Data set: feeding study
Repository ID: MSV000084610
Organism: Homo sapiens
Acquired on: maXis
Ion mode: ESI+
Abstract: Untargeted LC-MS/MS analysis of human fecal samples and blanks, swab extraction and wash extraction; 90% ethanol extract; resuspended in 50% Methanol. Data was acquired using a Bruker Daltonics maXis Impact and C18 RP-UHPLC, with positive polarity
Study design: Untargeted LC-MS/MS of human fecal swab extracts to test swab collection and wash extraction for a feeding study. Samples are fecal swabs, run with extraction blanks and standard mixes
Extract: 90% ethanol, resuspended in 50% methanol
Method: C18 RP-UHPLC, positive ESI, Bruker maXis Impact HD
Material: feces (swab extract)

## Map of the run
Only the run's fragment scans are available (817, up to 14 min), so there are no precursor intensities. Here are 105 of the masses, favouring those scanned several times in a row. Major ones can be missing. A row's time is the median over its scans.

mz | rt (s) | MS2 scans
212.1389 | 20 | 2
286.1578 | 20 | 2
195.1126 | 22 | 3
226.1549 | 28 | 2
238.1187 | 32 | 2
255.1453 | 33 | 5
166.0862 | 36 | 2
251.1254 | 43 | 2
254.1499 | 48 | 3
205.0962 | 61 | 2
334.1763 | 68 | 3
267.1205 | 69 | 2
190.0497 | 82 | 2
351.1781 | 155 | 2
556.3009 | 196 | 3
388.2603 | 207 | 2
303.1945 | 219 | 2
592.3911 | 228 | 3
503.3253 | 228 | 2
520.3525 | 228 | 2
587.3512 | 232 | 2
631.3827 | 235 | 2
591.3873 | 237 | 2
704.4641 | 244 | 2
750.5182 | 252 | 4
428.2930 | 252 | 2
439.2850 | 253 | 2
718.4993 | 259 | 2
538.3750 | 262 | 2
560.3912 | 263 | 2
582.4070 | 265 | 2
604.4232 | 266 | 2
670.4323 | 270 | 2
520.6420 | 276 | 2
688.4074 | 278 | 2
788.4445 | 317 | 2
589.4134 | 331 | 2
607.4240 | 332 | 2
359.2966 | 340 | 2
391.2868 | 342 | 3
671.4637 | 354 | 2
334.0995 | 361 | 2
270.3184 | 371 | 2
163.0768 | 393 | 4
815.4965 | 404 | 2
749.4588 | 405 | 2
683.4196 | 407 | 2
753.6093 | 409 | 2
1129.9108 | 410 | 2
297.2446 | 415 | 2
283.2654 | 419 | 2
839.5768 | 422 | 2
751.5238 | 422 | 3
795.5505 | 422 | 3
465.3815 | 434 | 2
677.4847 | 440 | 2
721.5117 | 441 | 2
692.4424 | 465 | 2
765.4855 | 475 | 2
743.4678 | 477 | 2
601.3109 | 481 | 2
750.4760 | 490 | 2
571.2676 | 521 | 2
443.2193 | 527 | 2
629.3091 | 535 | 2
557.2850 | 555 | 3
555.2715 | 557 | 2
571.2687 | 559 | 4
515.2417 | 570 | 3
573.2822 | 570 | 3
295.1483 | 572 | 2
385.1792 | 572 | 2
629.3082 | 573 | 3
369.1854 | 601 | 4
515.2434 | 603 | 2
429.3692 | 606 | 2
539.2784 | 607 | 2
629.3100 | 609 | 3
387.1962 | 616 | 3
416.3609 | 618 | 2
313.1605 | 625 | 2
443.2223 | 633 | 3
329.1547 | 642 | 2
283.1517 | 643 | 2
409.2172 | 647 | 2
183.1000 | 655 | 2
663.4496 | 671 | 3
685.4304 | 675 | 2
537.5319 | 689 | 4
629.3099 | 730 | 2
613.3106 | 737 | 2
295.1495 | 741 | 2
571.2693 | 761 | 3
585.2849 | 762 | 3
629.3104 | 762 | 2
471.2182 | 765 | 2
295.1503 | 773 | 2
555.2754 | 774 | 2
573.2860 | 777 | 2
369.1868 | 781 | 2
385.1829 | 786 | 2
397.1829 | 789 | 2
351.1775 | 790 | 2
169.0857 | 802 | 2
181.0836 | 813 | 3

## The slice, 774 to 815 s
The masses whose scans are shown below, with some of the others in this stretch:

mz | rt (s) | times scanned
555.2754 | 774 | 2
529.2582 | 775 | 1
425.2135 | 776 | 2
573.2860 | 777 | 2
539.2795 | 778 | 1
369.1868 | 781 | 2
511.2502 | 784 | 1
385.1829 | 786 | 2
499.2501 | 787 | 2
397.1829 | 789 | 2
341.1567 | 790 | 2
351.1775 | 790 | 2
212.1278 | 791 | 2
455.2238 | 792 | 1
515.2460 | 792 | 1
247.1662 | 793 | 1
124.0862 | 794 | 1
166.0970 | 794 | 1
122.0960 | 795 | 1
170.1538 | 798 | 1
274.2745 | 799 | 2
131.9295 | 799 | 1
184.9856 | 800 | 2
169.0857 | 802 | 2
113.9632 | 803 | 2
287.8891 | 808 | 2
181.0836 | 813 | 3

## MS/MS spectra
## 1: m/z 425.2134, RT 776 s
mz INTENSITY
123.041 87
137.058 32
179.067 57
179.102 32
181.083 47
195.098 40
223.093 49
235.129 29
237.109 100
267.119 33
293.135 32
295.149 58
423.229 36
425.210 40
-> Ion C20H34NaO8+, likely [M+Na]+ of C20H34O8; structure open.
Peaks: 123.041 C5H8NaO2+; 137.058 C6H10NaO2+; 179.067 C8H12NaO3+; 181.083 C8H14NaO3+; 195.098 C9H16NaO3+; 223.093 C10H16NaO4+; 235.129 C12H20NaO3+; 237.109 C11H18NaO4+; 267.119 C12H20NaO5+; 293.135 C14H22NaO5+

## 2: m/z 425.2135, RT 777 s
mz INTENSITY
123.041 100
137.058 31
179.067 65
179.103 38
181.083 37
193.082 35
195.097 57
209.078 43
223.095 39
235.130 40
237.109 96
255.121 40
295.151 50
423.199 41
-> Ion C20H34NaO8+, likely [M+Na]+ of C20H34O8; structure open.
Peaks: 123.041 C5H8NaO2+; 137.058 C6H10NaO2+; 179.067 C8H12NaO3+; 179.103 C9H16NaO2+; 181.083 C8H14NaO3+; 193.082 C9H14NaO3+; 209.078 C9H14NaO4+; 223.095 C10H16NaO4+; 235.130 C12H20NaO3+; 237.109 C11H18NaO4+; 255.121 C11H20NaO5+; 295.151 C14H24NaO5+

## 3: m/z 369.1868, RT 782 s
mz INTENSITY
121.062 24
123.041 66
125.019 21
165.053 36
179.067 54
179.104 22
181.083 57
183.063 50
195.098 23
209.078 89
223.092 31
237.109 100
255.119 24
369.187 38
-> Ion C17H30NaO7+, likely [M+Na]+ of C17H30O7; structure open.
Peaks: 121.062 C6H10NaO+; 123.041 C5H8NaO2+; 165.053 C7H10NaO3+; 179.067 C8H12NaO3+; 179.104 C9H16NaO2+; 181.083 C8H14NaO3+; 183.063 C7H12NaO4+; 195.098 C9H16NaO3+; 209.078 C9H14NaO4+; 237.109 C11H18NaO4+; 369.187 C17H30NaO7+ (precursor)

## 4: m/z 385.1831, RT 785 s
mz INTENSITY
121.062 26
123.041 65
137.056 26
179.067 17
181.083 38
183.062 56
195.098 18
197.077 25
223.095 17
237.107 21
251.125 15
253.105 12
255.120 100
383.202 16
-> Ion formula probably C17H30NaO8+.
Peaks: 121.062 C6H10NaO+; 123.041 C5H8NaO2+; 137.056 C6H10NaO2+; 179.067 C8H12NaO3+; 181.083 C8H14NaO3+; 183.062 C7H12NaO4+; 195.098 C9H16NaO3+; 223.095 C10H16NaO4+; 251.125 C12H20NaO4+; 253.105 C11H18NaO5+; 255.120 C11H20NaO5+

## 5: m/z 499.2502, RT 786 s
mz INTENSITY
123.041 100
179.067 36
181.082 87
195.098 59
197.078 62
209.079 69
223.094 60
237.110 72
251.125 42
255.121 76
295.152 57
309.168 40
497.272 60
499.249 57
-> Ion formula probably C23H40NaO10+. This scan alone may not settle the call.
Peaks: 123.041 C5H8NaO2+; 179.067 C8H12NaO3+; 195.098 C9H16NaO3+; 197.078 C8H14NaO4+; 209.079 C9H14NaO4+; 223.094 C10H16NaO4+; 237.110 C11H18NaO4+; 251.125 C12H20NaO4+; 295.152 C14H24NaO5+; 499.249 C23H40NaO10+ (precursor)

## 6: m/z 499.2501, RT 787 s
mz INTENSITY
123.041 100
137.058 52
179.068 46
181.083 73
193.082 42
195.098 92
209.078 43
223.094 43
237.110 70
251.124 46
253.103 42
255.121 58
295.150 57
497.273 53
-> Ion formula probably C23H40NaO10+. This scan alone may not settle the call.
Peaks: 123.041 C5H8NaO2+; 137.058 C6H10NaO2+; 179.068 C8H12NaO3+; 181.083 C8H14NaO3+; 195.098 C9H16NaO3+; 209.078 C9H14NaO4+; 223.094 C10H16NaO4+; 237.110 C11H18NaO4+; 251.124 C12H20NaO4+; 295.150 C14H24NaO5+

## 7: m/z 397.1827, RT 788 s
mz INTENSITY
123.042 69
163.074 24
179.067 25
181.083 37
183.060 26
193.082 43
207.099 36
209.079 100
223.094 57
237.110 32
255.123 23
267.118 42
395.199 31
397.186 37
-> Ion C18H30NaO8+, likely [M+Na]+ of C18H30O8; structure open. This scan alone may not settle the call.
Peaks: 123.042 C5H8NaO2+; 163.074 C8H12NaO2+; 179.067 C8H12NaO3+; 181.083 C8H14NaO3+; 207.099 C10H16NaO3+; 209.079 C9H14NaO4+; 223.094 C10H16NaO4+; 237.110 C11H18NaO4+; 397.186 C18H30NaO8+ (precursor)

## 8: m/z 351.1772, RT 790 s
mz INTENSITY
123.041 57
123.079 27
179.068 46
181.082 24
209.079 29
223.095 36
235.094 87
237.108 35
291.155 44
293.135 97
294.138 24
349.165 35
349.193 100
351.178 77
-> Ion C17H28NaO6+, likely [M+Na]+ of C17H28O6; structure open.
Peaks: 123.041 C5H8NaO2+; 179.068 C8H12NaO3+; 209.079 C9H14NaO4+; 223.095 C10H16NaO4+; 235.094 C11H16NaO4+; 291.155 C15H24NaO4+ (loss of C2H4O2); 293.135 C14H22NaO5+ (loss of C3H6O); 351.178 C17H28NaO6+ (precursor)

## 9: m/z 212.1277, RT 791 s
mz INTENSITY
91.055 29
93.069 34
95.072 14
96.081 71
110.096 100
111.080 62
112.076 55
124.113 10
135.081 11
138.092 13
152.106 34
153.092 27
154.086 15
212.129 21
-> Ion formula C11H18NO3+; adduct and structure open.
Peaks: 91.055 C7H7+; 93.069 C7H9+; 96.081 C6H10N+; 110.096 C7H12N+; 111.080 C7H11O+; 112.076 C6H10NO+; 124.113 C8H14N+ (loss of C3H4O3); 135.081 C9H11O+ (loss of C2H7NO2); 138.092 C8H12NO+ (loss of C3H6O2); 152.106 C9H14NO+ (loss of C2H4O2); 153.092 C9H13O2+ (loss of C2H5NO); 154.086 C8H12NO2+ (loss of C3H6O); 212.129 C11H18NO3+ (precursor)

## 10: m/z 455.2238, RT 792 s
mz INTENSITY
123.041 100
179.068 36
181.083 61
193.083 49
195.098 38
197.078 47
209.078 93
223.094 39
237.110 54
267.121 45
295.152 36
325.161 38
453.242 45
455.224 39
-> Ion formula probably C21H36NaO9+. This scan alone may not settle the call.
Peaks: 123.041 C5H8NaO2+; 179.068 C8H12NaO3+; 181.083 C8H14NaO3+; 193.083 C9H14NaO3+; 195.098 C9H16NaO3+; 197.078 C8H14NaO4+; 209.078 C9H14NaO4+; 223.094 C10H16NaO4+; 237.110 C11H18NaO4+; 267.121 C12H20NaO5+; 325.161 C15H26NaO6+; 455.224 C21H36NaO9+ (precursor)

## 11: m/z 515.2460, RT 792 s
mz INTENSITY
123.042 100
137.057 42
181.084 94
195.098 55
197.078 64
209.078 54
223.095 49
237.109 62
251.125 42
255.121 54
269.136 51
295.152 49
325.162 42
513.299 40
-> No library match. No formula scored well.

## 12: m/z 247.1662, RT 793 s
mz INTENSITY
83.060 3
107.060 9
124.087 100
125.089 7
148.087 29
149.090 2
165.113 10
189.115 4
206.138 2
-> Ion formula probably C12H19N6+.
Peaks: 107.060 C6H7N2+; 124.087 C6H10N3+; 148.087 C8H10N3+ (loss of C4H9N3); 165.113 C8H13N4+ (loss of C4H6N2); 189.115 C10H13N4+ (loss of C2H6N2)

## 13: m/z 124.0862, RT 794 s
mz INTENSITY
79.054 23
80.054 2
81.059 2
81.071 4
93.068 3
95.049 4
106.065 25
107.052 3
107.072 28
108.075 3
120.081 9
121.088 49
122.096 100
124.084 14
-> Ion formula probably C6H10N3+. This scan alone may not settle the call. Much of the strong signal is not assigned to this ion.

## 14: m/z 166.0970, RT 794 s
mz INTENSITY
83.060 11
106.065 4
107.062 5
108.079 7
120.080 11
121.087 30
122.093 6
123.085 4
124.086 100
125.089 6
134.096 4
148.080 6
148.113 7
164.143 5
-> Ion C8H12N3O+, likely [M+H]+ of C8H11N3O; structure open. This scan alone may not settle the call.
Peaks: 83.060 C4H7N2+ (loss of C4H5NO); 107.062 C6H7N2+ (loss of C2H5NO); 124.086 C6H10N3+ (loss of C2H2O)

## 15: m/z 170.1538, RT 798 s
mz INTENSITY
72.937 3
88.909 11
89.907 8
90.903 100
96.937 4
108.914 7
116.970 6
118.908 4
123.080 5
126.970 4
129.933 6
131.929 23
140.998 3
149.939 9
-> Likely inorganic or metal-containing ion.

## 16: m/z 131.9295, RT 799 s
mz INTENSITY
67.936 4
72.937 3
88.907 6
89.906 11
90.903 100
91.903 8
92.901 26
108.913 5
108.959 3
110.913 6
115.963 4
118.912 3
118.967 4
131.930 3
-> Likely inorganic or metal-containing ion.

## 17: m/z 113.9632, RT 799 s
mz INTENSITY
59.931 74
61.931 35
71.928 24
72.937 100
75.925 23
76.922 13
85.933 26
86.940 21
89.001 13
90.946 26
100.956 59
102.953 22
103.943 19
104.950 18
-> Likely inorganic or metal-containing ion.

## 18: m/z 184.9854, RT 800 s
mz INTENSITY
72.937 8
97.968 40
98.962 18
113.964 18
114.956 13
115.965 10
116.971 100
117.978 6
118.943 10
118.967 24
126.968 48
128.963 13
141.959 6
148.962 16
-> Likely inorganic or metal-containing ion.

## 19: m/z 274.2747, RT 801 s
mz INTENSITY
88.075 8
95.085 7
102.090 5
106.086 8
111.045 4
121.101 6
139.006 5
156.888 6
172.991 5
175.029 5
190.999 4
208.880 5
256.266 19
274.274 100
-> Ion formula probably C16H36NO2+.

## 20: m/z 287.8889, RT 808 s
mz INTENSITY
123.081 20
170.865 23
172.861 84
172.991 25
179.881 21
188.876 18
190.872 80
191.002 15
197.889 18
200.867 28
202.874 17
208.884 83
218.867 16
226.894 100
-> Likely inorganic or metal-containing ion.

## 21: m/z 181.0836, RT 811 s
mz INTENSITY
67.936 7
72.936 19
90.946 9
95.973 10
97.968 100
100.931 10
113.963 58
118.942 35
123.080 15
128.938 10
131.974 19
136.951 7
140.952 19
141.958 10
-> Likely inorganic or metal-containing ion.

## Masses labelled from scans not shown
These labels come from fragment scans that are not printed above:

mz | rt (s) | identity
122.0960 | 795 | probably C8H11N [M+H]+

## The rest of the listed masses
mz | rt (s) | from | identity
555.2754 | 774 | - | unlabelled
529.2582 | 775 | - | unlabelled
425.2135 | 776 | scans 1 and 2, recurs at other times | probably C20H34O8 [M+Na]+ (perhaps background, or a peak's tail)
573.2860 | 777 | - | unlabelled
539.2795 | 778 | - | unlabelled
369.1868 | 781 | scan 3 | probably C17H30O7 [M+Na]+
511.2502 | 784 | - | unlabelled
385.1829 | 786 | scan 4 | tentatively C17H30NaO8+
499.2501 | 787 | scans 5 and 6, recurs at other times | tentatively C23H40NaO10+ (perhaps background, or a peak's tail)
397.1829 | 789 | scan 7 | probably C18H30O8 [M+Na]+
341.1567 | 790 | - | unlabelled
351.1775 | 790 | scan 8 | probably C17H28O6 [M+Na]+
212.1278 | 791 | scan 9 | C11H18NO3+
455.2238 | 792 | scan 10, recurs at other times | tentatively C21H36NaO9+ (perhaps background, or a peak's tail)
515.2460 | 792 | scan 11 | unlabelled
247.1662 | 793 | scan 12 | tentatively C12H19N6+
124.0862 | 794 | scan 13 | tentatively C6H10N3+ (the spectrum may be mixed)
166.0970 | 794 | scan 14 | probably C8H11N3O [M+H]+
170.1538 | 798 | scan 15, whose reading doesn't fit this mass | unlabelled
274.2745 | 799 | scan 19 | tentatively C16H36NO2+
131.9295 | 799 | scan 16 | probably an inorganic or metal-containing ion
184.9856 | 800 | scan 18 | probably an inorganic or metal-containing ion
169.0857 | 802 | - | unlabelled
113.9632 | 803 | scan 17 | probably an inorganic or metal-containing ion
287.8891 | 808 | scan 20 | probably an inorganic or metal-containing ion
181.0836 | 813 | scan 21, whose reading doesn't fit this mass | unlabelled